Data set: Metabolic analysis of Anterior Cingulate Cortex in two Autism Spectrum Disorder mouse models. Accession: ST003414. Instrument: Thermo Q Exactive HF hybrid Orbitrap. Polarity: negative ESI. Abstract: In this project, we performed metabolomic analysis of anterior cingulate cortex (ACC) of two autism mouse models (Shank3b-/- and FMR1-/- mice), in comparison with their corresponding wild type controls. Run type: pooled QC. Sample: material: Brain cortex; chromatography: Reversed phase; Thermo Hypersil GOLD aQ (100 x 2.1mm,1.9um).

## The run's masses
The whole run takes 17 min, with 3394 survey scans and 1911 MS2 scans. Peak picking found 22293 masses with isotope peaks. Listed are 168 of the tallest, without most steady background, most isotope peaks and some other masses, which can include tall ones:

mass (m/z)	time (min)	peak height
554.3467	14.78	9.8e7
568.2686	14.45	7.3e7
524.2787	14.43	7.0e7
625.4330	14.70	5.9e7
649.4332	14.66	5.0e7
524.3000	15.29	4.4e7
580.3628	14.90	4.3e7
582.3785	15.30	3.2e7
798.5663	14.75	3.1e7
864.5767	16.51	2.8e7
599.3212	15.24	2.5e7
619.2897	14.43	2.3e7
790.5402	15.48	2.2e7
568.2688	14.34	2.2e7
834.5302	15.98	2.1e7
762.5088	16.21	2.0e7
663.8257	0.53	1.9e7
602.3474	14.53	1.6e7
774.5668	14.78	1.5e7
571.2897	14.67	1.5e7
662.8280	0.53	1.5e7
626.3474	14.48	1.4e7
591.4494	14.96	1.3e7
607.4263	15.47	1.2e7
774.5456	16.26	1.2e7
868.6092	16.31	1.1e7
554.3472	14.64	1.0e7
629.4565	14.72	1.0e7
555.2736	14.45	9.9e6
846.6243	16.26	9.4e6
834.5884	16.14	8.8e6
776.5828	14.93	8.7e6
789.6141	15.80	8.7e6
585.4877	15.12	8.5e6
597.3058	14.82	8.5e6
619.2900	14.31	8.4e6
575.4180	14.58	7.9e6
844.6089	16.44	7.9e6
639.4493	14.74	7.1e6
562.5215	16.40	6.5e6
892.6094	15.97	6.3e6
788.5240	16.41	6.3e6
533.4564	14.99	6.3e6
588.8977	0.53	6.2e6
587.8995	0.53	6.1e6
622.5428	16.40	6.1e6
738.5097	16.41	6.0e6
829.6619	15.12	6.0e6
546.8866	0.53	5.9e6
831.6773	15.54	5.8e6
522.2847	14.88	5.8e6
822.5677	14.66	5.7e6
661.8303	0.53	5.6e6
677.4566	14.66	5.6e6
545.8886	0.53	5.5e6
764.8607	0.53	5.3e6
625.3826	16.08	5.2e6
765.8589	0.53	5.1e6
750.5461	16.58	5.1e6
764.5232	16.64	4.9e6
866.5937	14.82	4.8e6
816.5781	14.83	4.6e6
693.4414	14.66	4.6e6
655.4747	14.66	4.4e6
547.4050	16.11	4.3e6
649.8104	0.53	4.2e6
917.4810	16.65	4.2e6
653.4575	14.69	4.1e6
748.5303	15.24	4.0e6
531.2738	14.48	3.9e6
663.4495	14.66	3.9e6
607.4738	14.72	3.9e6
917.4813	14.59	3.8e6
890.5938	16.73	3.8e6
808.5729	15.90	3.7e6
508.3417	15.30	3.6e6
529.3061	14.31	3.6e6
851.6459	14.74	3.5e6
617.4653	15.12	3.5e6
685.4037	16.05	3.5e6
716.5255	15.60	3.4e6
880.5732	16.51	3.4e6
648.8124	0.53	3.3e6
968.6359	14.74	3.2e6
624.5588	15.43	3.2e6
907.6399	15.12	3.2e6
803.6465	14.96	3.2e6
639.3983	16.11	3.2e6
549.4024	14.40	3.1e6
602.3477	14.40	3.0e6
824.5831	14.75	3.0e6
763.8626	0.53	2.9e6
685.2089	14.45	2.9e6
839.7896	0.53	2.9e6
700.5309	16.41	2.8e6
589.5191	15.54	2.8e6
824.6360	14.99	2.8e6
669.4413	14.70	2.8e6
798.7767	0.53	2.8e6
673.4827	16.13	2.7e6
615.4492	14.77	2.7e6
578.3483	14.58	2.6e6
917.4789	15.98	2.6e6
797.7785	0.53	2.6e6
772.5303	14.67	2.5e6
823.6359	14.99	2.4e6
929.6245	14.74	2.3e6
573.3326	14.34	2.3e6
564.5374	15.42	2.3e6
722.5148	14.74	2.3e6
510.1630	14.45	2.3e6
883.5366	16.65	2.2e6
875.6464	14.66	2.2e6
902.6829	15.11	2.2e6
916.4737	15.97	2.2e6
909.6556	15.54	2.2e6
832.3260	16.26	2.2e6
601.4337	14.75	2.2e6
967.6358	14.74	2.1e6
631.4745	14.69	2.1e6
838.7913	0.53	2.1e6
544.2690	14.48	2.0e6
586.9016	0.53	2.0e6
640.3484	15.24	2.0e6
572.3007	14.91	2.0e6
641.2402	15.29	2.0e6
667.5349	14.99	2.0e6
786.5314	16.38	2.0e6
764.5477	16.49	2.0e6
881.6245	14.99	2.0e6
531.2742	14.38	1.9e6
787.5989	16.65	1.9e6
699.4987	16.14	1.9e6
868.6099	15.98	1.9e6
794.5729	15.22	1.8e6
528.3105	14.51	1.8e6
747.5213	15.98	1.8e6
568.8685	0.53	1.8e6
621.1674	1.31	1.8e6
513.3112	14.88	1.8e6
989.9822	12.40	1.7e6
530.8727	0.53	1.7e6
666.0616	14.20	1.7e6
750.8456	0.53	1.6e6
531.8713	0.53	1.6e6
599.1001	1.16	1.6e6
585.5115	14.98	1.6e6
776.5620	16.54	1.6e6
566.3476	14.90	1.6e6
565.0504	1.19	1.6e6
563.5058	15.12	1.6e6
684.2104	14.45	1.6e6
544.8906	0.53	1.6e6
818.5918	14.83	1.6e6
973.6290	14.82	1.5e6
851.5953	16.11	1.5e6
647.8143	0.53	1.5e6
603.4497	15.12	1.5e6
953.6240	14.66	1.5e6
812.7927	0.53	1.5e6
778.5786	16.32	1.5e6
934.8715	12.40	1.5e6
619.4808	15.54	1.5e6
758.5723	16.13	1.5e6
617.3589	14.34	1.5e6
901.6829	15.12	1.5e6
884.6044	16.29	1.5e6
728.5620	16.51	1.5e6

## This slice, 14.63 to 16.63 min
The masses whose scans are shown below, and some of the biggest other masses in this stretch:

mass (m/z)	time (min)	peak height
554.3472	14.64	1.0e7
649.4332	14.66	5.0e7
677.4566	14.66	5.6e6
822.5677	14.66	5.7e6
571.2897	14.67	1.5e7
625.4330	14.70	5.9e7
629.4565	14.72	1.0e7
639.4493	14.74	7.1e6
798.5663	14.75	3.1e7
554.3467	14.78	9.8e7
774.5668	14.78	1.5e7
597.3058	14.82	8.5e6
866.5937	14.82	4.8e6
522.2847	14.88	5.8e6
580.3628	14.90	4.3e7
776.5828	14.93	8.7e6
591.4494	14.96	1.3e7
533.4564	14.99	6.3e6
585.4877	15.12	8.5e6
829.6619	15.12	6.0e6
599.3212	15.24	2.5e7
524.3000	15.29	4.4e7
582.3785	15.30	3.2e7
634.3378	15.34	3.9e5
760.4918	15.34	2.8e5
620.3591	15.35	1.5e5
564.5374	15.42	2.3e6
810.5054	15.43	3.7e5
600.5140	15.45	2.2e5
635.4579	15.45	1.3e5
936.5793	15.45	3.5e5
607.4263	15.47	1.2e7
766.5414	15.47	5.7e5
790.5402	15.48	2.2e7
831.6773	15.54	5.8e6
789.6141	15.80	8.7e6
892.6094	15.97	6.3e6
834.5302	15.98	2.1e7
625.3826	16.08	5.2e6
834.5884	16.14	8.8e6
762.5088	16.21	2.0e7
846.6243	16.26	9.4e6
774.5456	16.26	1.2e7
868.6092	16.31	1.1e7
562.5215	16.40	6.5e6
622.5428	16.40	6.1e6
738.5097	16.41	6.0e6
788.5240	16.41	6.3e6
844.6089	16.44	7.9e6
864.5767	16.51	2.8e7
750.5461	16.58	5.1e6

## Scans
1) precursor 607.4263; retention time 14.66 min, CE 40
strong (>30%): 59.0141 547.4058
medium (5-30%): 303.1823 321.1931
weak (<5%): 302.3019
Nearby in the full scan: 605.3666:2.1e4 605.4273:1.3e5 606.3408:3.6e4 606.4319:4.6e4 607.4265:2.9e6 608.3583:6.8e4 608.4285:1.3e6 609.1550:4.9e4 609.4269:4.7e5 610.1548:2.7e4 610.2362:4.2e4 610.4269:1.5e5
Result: Neutral losses: C2H4O2 to 547.4058. Formula candidates: C32H63O8S-, score 0.88. Under C32H63O8S-: fragments: 547.4058 C30H59O6S-, 321.1931 C15H29O7-, 303.1823 C15H27O6-, 59.0141 C2H3O2-. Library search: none.

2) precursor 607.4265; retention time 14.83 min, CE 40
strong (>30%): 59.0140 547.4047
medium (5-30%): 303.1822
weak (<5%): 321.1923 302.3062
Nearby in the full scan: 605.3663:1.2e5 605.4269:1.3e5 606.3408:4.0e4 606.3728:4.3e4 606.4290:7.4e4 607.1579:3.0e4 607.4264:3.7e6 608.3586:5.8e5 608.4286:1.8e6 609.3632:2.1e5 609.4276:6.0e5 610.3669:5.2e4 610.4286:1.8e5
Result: Neutral losses: C2H4O2 to 547.4047. Formula: undetermined. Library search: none.

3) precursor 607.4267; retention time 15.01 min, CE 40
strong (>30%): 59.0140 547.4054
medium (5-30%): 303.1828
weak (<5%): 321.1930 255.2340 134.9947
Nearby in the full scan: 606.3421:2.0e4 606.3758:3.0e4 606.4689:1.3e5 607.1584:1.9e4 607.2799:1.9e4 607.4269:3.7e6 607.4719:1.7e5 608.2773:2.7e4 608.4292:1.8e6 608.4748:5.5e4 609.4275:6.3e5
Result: Neutral losses: C2H4O2 to 547.4054. Formula: undetermined. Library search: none.

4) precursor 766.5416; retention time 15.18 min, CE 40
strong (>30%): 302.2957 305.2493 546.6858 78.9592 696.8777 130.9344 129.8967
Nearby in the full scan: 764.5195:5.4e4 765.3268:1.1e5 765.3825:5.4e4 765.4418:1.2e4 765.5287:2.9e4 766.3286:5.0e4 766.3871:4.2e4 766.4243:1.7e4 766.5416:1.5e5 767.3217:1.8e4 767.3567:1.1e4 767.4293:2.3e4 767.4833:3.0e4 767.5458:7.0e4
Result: Ion formula probably C43H77NO8P-.

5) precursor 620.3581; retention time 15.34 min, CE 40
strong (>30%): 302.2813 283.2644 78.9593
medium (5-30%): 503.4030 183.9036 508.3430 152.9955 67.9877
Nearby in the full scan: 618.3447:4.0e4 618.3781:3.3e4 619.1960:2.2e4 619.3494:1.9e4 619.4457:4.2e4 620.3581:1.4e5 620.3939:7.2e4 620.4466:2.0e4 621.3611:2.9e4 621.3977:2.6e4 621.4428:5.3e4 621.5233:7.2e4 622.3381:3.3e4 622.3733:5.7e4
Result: Ion formula probably C30H55NO10P-. This ion alone may not settle the call.

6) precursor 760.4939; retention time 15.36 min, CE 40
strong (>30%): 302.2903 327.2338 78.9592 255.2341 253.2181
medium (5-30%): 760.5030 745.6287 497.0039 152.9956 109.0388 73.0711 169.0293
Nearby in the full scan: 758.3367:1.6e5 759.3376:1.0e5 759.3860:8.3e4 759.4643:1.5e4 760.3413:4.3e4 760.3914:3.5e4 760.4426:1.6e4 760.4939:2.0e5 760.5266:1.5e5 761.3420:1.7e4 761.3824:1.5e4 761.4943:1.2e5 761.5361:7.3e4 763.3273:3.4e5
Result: Ion formula probably C43H71NO8P-. A better scan would help confirm this. The spectrum may be mixed.
Peak assignments: 78.9592 = O3P- | 152.9956 = C3H6O5P- | 253.2181 = C16H29O2- | 255.2341 = C16H31O2- | 327.2338 = C22H31O2- | 760.5030 = C43H71NO8P- precursor

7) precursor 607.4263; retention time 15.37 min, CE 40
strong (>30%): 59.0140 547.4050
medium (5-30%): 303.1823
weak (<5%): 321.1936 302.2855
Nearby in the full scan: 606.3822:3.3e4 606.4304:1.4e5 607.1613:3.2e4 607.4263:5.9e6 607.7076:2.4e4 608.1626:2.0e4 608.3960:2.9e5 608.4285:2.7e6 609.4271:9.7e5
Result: Neutral losses: C2H4O2 to 547.4050. Formula: undetermined. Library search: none.

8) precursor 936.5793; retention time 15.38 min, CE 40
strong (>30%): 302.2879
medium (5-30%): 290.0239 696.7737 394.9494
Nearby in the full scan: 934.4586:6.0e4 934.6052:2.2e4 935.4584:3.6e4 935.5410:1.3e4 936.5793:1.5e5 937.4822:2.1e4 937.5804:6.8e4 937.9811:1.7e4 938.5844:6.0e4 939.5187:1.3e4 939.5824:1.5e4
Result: Ion formula probably C54H83NO10P-. A better scan would help confirm this.

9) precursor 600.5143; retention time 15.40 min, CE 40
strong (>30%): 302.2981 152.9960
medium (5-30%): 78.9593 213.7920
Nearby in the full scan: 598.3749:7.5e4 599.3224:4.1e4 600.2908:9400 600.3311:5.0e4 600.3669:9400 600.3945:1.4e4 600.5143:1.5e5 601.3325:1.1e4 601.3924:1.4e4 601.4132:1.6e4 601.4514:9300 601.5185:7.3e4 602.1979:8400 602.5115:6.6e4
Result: A weak lead: Cer 36:1;O2, C36H71NO3, [M+Cl]-. This ion alone may not settle the call.
Peak assignments: 78.9593 = CClO2- | 302.2981 = C22H38-•

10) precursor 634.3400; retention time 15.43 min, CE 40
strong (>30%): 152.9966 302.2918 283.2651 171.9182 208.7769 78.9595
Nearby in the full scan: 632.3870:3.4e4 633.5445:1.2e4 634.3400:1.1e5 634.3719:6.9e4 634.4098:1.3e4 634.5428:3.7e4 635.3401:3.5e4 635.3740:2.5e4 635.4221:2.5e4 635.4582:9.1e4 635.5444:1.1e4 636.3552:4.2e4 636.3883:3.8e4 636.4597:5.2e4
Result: Ion formula probably C30H53NO11P-. Likely class: Glycerophospholipids. A better scan would help confirm this. The spectrum may be mixed.
Peak assignments: 78.9595 = O3P- | 152.9966 = C3H6O5P- | 283.2651 = C18H35O2-

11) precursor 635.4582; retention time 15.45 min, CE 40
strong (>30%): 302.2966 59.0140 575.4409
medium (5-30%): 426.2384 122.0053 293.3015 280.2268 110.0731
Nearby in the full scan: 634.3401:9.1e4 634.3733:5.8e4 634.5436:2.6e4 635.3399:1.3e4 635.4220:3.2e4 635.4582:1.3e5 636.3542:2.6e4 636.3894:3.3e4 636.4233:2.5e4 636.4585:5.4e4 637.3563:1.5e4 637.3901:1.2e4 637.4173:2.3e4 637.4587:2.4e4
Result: Formula: undetermined. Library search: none.

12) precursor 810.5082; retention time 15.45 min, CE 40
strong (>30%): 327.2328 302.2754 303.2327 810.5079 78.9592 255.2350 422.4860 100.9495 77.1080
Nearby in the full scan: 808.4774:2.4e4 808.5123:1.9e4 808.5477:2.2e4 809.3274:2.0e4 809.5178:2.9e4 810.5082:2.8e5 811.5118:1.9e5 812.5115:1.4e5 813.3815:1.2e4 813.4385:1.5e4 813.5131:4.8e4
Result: A weak lead: PE 42:10, C47H74NO8P, [M-H]-.
Peak assignments: 78.9592 = O3P- | 327.2328 = C22H31O2- | 810.5079 = C47H73NO8P- precursor

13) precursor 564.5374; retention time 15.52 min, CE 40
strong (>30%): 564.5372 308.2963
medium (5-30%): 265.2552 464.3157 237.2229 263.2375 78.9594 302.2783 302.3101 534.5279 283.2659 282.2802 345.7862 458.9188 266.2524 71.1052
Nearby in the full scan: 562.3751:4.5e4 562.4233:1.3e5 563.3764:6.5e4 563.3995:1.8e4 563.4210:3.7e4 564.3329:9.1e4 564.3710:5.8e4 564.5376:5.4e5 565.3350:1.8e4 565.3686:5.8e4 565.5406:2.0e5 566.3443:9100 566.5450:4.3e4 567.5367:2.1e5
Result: Elutes with scan 9, and together they fit one molecule, C36H71NO3, as [M+Cl]- there and [M-H]- here. A weak lead: Cer 36:1;O2, C36H71NO3, [M-H]-.
Peak assignments: 237.2229 = C16H29O- | 265.2552 = C18H33O- | 282.2802 = C18H36NO- | 283.2659 = C18H35O2- | 308.2963 = C20H38NO- | 534.5279 = C35H68NO2- (loss of CH2O) | 564.5372 = C36H70NO3- precursor

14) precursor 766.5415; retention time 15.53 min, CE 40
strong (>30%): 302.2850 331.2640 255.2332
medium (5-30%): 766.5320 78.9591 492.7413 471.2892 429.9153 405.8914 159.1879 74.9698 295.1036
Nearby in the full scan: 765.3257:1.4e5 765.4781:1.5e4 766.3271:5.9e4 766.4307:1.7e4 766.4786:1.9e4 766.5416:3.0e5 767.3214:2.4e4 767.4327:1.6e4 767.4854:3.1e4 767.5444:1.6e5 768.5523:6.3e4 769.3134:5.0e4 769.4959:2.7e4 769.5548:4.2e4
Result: Composition C43H77NO8P-; not identified further.

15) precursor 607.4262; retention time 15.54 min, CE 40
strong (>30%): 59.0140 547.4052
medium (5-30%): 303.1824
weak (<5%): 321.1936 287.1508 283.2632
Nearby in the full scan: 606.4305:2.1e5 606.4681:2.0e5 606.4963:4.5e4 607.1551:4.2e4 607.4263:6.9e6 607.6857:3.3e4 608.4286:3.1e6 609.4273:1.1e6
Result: Neutral losses: C2H4O2 to 547.4052. Formula candidates: C32H63O8S-, score 0.87. Under C32H63O8S-: fragments: 547.4052 C30H59O6S-, 321.1936 C15H29O7-, 303.1824 C15H27O6-, 59.0140 C2H3O2-. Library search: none.

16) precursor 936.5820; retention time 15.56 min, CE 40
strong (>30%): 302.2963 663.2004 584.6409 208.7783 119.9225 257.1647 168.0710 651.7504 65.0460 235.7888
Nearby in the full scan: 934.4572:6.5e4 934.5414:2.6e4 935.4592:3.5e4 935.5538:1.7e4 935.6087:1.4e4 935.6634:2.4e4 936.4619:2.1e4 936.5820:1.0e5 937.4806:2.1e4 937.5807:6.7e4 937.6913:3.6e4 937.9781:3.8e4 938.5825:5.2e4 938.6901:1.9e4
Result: Ion formula probably C54H83NO10P-. A better scan would help confirm this. Much of the strong signal is not assigned to this ion.

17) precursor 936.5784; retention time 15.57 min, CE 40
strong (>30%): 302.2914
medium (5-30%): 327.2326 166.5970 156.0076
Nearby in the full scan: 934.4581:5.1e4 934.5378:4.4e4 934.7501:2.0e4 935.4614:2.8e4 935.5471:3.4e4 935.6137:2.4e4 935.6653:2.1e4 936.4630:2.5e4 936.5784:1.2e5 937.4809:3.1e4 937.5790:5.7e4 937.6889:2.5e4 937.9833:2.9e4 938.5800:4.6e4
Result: Ion formula probably C54H83NO10P-. Much of the strong signal is not assigned to this ion.

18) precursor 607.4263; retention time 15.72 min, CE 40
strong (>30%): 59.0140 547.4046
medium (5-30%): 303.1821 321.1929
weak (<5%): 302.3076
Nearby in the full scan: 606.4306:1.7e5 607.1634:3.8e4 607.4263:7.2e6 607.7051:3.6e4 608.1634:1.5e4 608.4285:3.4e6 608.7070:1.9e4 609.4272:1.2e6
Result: Neutral losses: C2H4O2 to 547.4046. Formula: undetermined. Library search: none.

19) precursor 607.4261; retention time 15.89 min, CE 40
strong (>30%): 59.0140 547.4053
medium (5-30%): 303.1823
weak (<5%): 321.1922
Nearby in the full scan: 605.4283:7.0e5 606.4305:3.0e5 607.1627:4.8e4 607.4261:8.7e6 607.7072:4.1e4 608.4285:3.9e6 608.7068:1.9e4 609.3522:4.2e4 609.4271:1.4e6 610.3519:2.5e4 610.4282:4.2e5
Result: Neutral losses: C2H4O2 to 547.4053. Formula candidates: C32H63O8S-, score 0.90. Under C32H63O8S-: fragments: 547.4053 C30H59O6S-, 321.1922 C15H29O7-, 303.1823 C15H27O6-, 59.0140 C2H3O2-. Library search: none.

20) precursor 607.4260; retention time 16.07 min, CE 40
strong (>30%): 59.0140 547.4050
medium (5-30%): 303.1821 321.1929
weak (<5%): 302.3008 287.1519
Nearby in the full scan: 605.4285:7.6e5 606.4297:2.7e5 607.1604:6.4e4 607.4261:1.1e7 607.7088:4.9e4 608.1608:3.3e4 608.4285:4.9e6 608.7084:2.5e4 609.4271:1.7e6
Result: Neutral losses: C2H4O2 to 547.4050. Formula: undetermined. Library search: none.

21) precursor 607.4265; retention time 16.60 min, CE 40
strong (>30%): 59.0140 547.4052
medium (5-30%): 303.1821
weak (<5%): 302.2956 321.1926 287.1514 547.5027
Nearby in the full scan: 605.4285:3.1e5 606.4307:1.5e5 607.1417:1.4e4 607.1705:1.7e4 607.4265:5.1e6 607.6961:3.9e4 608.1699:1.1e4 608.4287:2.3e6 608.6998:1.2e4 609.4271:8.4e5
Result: Neutral losses: C2H4O2 to 547.4052. Formula candidates: C32H63O8S-, score 0.89. Under C32H63O8S-: fragments: 547.4052 C30H59O6S-, 321.1926 C15H29O7-, 303.1821 C15H27O6-, 59.0140 C2H3O2-. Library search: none.

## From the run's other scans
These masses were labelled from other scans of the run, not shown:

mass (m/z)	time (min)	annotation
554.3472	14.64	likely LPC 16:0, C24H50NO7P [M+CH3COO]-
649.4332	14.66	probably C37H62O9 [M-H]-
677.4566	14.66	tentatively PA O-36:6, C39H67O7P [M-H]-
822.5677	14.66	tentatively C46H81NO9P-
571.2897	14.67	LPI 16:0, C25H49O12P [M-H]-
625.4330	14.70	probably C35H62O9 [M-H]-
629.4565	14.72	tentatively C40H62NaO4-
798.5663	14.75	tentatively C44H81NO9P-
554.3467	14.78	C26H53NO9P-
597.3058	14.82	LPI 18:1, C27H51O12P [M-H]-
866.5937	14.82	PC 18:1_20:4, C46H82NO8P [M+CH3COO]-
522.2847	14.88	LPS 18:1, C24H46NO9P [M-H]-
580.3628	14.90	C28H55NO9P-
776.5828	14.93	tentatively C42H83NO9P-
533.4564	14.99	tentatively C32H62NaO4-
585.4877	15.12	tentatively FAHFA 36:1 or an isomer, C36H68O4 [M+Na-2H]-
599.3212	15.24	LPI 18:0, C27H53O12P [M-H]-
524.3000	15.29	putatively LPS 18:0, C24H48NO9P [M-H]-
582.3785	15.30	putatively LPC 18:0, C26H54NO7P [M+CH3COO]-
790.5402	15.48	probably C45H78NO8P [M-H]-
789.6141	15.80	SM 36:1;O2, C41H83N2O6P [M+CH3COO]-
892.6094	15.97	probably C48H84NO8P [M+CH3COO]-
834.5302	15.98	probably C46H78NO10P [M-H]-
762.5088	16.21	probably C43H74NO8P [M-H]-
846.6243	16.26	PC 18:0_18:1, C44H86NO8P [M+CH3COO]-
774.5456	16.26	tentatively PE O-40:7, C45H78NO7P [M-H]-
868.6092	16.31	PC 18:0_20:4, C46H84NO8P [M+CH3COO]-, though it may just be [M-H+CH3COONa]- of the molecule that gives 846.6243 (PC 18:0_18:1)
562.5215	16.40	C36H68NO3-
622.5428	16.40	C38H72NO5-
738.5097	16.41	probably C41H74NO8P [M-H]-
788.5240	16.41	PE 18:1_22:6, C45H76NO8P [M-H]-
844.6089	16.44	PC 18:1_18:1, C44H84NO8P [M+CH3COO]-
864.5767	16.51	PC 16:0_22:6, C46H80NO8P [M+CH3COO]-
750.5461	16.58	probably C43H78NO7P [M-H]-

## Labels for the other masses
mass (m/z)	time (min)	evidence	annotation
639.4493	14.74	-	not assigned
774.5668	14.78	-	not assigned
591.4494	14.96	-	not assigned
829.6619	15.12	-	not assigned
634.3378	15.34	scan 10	tentatively C30H53NO11P- (the spectrum may be mixed)
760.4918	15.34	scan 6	tentatively C43H71NO8P- (the spectrum may be mixed)
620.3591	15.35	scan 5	tentatively C30H55NO10P-
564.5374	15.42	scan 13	tentatively Cer 36:1;O2, C36H71NO3 [M-H]-
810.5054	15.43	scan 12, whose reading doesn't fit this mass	not assigned
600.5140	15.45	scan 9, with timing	probably [M+Cl]- of the molecule that gives 564.5374 (tentatively Cer 36:1;O2)
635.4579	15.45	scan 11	not assigned
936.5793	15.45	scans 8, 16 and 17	tentatively C54H83NO10P-
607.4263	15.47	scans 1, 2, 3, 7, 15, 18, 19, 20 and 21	not assigned
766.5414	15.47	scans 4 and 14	tentatively C43H77NO8P-
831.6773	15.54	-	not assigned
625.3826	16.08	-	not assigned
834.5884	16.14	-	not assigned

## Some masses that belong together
- At 15.42 min, 2 masses probably come from one molecule, tentatively Cer 36:1;O2 (C36H71NO3): 564.5374 [M-H]- and 600.5140 [M+Cl]-.